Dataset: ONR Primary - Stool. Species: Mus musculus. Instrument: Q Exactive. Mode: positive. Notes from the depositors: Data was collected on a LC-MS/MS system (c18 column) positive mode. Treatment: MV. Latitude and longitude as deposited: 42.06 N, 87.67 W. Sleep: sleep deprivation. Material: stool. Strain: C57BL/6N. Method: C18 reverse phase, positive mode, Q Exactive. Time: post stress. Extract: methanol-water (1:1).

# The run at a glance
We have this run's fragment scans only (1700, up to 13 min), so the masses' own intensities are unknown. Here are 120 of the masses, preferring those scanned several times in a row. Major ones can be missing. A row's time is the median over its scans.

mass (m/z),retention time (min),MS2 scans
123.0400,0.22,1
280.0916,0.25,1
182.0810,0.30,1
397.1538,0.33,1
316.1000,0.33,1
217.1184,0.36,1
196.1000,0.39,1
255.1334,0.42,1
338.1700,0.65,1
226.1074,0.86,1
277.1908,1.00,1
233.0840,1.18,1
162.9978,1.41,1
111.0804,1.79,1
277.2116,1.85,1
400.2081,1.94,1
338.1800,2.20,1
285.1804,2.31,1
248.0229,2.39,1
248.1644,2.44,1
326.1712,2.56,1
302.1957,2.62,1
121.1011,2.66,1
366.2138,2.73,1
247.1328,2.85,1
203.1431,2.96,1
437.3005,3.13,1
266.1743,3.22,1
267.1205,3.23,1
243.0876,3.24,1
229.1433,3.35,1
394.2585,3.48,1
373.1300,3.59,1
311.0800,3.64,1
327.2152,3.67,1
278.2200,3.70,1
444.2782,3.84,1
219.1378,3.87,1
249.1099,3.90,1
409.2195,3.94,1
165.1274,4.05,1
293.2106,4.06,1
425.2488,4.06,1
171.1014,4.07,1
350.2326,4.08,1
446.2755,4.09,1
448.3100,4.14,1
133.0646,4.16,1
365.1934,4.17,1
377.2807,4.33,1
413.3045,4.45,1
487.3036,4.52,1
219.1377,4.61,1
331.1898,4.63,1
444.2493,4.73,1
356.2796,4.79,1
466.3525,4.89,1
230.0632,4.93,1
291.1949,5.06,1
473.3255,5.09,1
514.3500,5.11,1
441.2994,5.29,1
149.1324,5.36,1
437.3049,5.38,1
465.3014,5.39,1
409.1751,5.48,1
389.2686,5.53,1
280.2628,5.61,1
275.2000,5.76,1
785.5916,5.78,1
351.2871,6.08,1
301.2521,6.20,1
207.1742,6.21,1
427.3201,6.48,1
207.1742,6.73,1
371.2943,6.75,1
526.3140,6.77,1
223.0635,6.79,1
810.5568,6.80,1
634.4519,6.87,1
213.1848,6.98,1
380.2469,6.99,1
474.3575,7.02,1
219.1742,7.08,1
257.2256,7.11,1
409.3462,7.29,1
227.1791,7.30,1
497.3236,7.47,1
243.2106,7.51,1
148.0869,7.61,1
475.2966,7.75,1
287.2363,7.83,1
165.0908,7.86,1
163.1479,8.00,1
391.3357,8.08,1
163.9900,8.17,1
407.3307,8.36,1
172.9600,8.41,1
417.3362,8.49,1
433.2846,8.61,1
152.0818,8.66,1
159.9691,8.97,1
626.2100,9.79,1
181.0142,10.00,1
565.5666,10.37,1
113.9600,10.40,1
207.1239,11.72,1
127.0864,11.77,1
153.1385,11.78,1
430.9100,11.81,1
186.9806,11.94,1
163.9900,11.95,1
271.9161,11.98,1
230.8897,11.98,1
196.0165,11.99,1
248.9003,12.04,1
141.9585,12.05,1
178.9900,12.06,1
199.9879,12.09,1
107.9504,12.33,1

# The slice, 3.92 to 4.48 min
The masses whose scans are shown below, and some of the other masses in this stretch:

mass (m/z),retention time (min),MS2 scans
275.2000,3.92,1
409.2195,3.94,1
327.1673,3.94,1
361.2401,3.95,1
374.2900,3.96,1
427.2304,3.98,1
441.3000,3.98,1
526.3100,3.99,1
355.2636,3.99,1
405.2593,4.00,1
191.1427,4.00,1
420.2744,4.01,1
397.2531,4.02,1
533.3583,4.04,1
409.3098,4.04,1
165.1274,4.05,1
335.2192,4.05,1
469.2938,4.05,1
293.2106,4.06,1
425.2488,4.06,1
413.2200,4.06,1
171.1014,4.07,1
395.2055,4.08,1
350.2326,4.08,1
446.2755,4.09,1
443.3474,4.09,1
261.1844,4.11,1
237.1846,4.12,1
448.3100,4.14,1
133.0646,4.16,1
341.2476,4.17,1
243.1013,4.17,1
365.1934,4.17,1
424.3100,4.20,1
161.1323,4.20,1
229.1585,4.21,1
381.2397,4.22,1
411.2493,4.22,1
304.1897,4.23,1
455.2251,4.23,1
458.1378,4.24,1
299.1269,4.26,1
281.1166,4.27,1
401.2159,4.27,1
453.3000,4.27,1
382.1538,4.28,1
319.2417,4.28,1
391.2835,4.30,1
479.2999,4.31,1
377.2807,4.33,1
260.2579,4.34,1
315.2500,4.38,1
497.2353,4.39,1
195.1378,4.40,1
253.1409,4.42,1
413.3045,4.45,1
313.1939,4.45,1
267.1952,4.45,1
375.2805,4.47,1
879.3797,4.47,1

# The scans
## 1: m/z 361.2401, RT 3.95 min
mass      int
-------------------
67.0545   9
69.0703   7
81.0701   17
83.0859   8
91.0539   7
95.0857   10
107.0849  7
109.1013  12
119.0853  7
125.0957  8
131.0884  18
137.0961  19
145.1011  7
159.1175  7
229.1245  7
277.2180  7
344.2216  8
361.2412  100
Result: Candidate ion formulas, none certain: C19H37O4S+ 0.87. Top candidate: [M+H]+ of C19H36O4S. Low-mass fragments fit 137.0961 C9H13O+, 109.1013 C8H13+, 95.0857 C7H11+, 81.0701 C6H9+, 67.0545 C5H7+.

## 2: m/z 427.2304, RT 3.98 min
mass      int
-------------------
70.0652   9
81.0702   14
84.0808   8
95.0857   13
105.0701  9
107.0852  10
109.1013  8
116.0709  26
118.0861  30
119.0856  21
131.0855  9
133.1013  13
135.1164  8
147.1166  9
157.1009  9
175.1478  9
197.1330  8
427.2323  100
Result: Low-mass fragments fit 133.1013 C10H13+, 119.0856 C9H11+, 118.0861 C5H12NO2+, 116.0709 C5H10NO2+, 81.0702 C6H9+.

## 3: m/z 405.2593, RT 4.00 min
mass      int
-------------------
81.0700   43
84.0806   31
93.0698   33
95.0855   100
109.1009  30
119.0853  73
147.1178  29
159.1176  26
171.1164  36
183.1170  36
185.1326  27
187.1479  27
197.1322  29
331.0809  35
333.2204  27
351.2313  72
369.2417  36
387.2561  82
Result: Low-mass fragments fit 171.1164 C13H15+, 119.0853 C9H11+, 95.0855 C7H11+, 93.0698 C7H9+, 81.0700 C6H9+.

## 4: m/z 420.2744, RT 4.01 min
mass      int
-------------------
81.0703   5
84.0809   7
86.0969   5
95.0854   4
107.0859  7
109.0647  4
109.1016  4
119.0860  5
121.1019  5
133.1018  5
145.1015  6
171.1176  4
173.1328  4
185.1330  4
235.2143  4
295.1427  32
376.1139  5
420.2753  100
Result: Tentative composition C24H38NO5+.

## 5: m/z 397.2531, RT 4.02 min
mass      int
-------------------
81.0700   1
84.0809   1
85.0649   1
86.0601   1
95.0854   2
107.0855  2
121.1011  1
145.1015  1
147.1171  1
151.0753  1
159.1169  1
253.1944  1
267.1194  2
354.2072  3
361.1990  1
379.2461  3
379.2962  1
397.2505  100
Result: Low-mass fragments fit 159.1169 C12H15+, 121.1011 C9H13+, 107.0855 C8H11+, 95.0854 C7H11+, 84.0809 C5H10N+.

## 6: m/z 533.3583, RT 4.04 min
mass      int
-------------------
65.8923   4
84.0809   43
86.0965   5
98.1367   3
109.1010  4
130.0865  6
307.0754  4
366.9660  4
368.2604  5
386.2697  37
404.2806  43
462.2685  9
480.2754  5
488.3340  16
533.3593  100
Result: Tentative composition C30H49N2O6+.

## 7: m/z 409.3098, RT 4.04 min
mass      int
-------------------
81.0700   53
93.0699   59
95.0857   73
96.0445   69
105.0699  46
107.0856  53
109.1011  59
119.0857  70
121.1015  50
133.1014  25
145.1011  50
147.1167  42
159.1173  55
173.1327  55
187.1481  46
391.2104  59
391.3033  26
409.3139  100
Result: Low-mass fragments fit 119.0857 C9H11+, 109.1011 C8H13+, 96.0445 C5H6NO+, 95.0857 C7H11+, 93.0699 C7H9+.

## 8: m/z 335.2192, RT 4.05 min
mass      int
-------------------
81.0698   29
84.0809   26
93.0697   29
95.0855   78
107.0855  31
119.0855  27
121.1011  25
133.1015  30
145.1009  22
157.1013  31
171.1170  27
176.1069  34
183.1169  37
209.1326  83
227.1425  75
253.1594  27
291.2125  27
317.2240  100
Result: Low-mass fragments fit 133.1015 C10H13+, 107.0855 C8H11+, 95.0855 C7H11+, 93.0697 C7H9+, 81.0698 C6H9+.

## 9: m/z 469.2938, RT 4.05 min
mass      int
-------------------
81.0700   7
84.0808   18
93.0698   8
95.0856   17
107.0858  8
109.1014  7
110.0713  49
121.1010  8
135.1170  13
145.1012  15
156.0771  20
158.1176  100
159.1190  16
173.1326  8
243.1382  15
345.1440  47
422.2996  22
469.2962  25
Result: Low-mass fragments fit 158.1176 C8H16NO2+, 145.1012 C11H13+, 110.0713 C5H8N3+, 95.0856 C7H11+, 84.0808 C5H10N+.

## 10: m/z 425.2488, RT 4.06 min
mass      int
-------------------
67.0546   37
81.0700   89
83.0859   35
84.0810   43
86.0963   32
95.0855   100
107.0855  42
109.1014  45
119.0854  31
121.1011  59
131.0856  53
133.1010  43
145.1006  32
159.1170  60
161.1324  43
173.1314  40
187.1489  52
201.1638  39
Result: Candidate ion formulas, none certain: C18H37N2O9+ 0.31. Low-mass fragments fit 159.1170 C12H15+, 131.0856 C10H11+, 121.1011 C9H13+, 95.0855 C7H11+, 81.0700 C6H9+.

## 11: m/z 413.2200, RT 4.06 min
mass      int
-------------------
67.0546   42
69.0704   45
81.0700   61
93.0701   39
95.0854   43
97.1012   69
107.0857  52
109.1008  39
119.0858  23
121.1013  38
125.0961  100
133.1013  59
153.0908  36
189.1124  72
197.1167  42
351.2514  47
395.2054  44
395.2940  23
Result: Candidate ion formulas, none certain: C20H34N2O5P+ 0.09. Low-mass fragments fit 133.1013 C10H13+, 125.0961 C8H13O+, 107.0857 C8H11+, 97.1012 C7H13+, 81.0700 C6H9+.

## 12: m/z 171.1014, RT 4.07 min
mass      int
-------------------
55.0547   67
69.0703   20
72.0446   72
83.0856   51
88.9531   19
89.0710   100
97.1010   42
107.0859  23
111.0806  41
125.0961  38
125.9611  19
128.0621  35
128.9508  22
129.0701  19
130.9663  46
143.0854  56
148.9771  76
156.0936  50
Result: Ion formula C9H15O3+; adduct and structure open. This scan alone may not settle the call.

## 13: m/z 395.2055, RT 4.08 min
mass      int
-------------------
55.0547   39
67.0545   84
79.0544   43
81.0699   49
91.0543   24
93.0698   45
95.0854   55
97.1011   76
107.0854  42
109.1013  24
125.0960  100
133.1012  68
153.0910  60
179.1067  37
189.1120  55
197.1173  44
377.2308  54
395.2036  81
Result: Low-mass fragments fit 133.1012 C10H13+, 125.0960 C8H13O+, 97.1011 C7H13+, 95.0854 C7H11+, 67.0545 C5H7+.

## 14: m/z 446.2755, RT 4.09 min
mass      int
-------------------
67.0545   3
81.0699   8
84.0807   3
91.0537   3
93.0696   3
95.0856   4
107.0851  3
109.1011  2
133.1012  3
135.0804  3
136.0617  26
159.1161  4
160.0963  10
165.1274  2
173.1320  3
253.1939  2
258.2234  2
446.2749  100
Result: Tentative composition C23H36N5O4+. This ion alone may not settle the call.

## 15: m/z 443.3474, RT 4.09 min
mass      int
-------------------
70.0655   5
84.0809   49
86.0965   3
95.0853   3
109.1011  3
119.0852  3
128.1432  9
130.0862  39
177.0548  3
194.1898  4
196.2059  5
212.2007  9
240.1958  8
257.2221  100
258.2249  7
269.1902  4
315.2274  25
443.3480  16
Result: C24H47N2O5+; most likely C24H46N2O5 as [M+H]+. No structure assigned. Class: Carboxylic acids and derivatives. This scan alone may not settle the call.

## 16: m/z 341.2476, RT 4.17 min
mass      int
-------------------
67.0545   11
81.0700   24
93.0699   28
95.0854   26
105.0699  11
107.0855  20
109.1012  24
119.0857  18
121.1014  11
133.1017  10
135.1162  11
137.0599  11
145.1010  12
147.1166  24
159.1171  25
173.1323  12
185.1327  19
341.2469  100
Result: Low-mass fragments fit 159.1171 C12H15+, 147.1166 C11H15+, 109.1012 C8H13+, 95.0854 C7H11+, 93.0699 C7H9+.

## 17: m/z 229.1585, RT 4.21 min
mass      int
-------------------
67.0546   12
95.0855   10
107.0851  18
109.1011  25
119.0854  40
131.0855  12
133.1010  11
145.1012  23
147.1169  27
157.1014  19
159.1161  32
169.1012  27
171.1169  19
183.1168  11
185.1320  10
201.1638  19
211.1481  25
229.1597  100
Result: Neutral losses: H2O to 211.1481, CO to 201.1638, C2H6O to 183.1168. Low-mass fragments fit 169.1012 C13H13+, 159.1161 C12H15+, 147.1169 C11H15+, 119.0854 C9H11+, 109.1011 C8H13+.

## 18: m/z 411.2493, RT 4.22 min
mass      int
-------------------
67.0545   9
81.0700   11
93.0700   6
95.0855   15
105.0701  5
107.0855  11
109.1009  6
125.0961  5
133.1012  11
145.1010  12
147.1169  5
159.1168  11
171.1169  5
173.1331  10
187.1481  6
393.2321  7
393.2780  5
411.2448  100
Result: Candidate ion formulas, none certain: C21H35N2O6+ 0.13. Low-mass fragments fit 159.1168 C12H15+, 145.1010 C11H13+, 107.0855 C8H11+, 95.0855 C7H11+, 81.0700 C6H9+.

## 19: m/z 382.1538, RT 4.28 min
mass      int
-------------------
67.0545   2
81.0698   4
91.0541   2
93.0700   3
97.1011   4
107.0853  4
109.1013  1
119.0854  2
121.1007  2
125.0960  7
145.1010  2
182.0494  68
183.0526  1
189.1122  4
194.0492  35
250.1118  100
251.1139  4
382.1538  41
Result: [M+H]+ of C16H23N5O4S, probably CSc1nc(NCC=C(C)C)c2ncn(C3OC(CO)C(O)C3O)c2n1. Class: Purine nucleosides.
Ranked candidates for C16H23N5O4S [M+H]+:
- 0.74 CSc1nc(NCC=C(C)C)c2ncn(C3OC(CO)C(O)C3O)c2n1
- 0.26 something else

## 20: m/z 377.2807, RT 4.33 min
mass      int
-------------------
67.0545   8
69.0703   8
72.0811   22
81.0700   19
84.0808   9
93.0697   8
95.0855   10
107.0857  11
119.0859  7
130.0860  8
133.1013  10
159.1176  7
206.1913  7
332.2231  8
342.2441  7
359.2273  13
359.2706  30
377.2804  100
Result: Tentative composition C22H37N2O3+. This scan alone may not settle the call.

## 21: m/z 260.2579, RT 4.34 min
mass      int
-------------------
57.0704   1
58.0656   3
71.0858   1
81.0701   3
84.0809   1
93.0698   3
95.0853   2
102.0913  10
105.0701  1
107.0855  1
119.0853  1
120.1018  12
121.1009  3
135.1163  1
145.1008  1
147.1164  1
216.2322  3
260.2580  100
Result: C15H34NO2+; most likely C15H33NO2 as [M+H]+. No structure assigned.

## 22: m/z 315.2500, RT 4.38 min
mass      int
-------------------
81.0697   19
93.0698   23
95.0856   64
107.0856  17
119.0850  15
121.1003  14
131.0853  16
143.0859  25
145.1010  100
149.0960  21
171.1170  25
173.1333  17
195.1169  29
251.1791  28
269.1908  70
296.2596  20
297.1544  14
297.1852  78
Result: Low-mass fragments fit 107.0856 C8H11+, 95.0856 C7H11+, 93.0698 C7H9+, 81.0697 C6H9+.

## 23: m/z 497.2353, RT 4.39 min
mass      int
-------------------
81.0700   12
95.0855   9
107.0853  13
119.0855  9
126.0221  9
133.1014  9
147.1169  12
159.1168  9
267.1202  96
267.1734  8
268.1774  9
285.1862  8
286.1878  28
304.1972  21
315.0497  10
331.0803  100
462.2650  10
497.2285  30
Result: Low-mass fragments fit 147.1169 C11H15+, 119.0855 C9H11+, 107.0853 C8H11+, 95.0855 C7H11+, 81.0700 C6H9+.

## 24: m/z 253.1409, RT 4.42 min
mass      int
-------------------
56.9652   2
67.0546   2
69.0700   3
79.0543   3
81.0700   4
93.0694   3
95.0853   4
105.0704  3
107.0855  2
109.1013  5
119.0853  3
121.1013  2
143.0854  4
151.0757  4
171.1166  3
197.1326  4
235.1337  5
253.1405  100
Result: Tentative composition C12H22NaO4+. This scan alone may not settle the call.
Ranked candidates for C12H22O4 [M+Na]+:
- 0.34 Dodecanedioic acid, O=C(O)CCCCCCCCCCC(=O)O
- 0.66 something else

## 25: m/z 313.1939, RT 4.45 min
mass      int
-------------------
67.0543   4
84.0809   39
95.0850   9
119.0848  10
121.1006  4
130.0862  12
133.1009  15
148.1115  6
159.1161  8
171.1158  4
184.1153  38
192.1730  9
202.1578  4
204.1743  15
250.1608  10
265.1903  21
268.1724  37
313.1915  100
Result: Candidate ion formulas, none certain: C16H29N2O2S+ 0.48. Neutral losses: CH3NO to 268.1724, CH4S to 265.1903. Low-mass fragments fit 133.1009 C10H13+, 130.0862 C6H12NO2+, 119.0848 C9H11+, 95.0850 C7H11+, 84.0809 C5H10N+.

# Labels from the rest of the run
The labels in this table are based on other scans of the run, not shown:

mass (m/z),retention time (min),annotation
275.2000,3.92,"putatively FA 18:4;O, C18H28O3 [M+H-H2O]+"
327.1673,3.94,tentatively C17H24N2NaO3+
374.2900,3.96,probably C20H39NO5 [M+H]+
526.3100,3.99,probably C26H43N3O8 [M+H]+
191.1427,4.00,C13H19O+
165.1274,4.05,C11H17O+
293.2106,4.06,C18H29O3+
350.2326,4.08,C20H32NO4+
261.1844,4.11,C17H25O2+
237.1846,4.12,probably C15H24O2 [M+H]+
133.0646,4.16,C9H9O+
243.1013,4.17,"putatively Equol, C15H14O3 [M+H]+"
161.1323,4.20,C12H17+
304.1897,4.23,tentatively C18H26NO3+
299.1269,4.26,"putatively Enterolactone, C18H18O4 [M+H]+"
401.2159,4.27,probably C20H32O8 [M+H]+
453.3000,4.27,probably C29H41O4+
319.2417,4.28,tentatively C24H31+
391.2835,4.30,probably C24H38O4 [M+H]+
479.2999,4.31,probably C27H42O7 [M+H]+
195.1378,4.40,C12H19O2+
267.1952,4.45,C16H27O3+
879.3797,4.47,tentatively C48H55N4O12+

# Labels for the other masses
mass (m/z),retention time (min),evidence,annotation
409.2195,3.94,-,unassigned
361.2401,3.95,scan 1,unassigned
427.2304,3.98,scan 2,unassigned
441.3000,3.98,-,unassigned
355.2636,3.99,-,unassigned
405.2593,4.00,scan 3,unassigned
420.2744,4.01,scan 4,tentatively C24H38NO5+
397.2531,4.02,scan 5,unassigned
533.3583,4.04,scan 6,tentatively C30H49N2O6+
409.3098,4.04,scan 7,unassigned
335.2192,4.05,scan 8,unassigned
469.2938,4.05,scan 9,unassigned
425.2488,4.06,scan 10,unassigned
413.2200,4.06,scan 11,unassigned
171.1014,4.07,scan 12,probably C9H15O3+
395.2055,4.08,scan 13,unassigned
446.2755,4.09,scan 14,tentatively C23H36N5O4+
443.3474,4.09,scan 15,probably C24H46N2O5 [M+H]+
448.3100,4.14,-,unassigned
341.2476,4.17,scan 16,unassigned
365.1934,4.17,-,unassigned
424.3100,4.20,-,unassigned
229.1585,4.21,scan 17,unassigned
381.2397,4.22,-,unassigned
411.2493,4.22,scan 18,unassigned
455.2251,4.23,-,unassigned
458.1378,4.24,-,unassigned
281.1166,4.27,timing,probably [M+H-H2O]+ of the molecule that gives 299.1269 (putatively Enterolactone)
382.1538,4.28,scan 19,"likely CSc1nc(NCC=C(C)C)c2ncn(C3OC(CO)C(O)C3O)c2n1, C16H23N5O4S [M+H]+"
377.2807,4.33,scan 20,tentatively C22H37N2O3+
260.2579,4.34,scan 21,probably C15H33NO2 [M+H]+
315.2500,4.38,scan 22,unassigned
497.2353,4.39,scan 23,unassigned
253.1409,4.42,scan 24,tentatively C12H22NaO4+
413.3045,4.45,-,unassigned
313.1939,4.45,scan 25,unassigned
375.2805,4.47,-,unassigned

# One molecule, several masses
- At 4.26 min, 2 masses probably come from one molecule, putatively Enterolactone (C18H18O4): 299.1269 [M+H]+ and 281.1166 [M+H-H2O]+.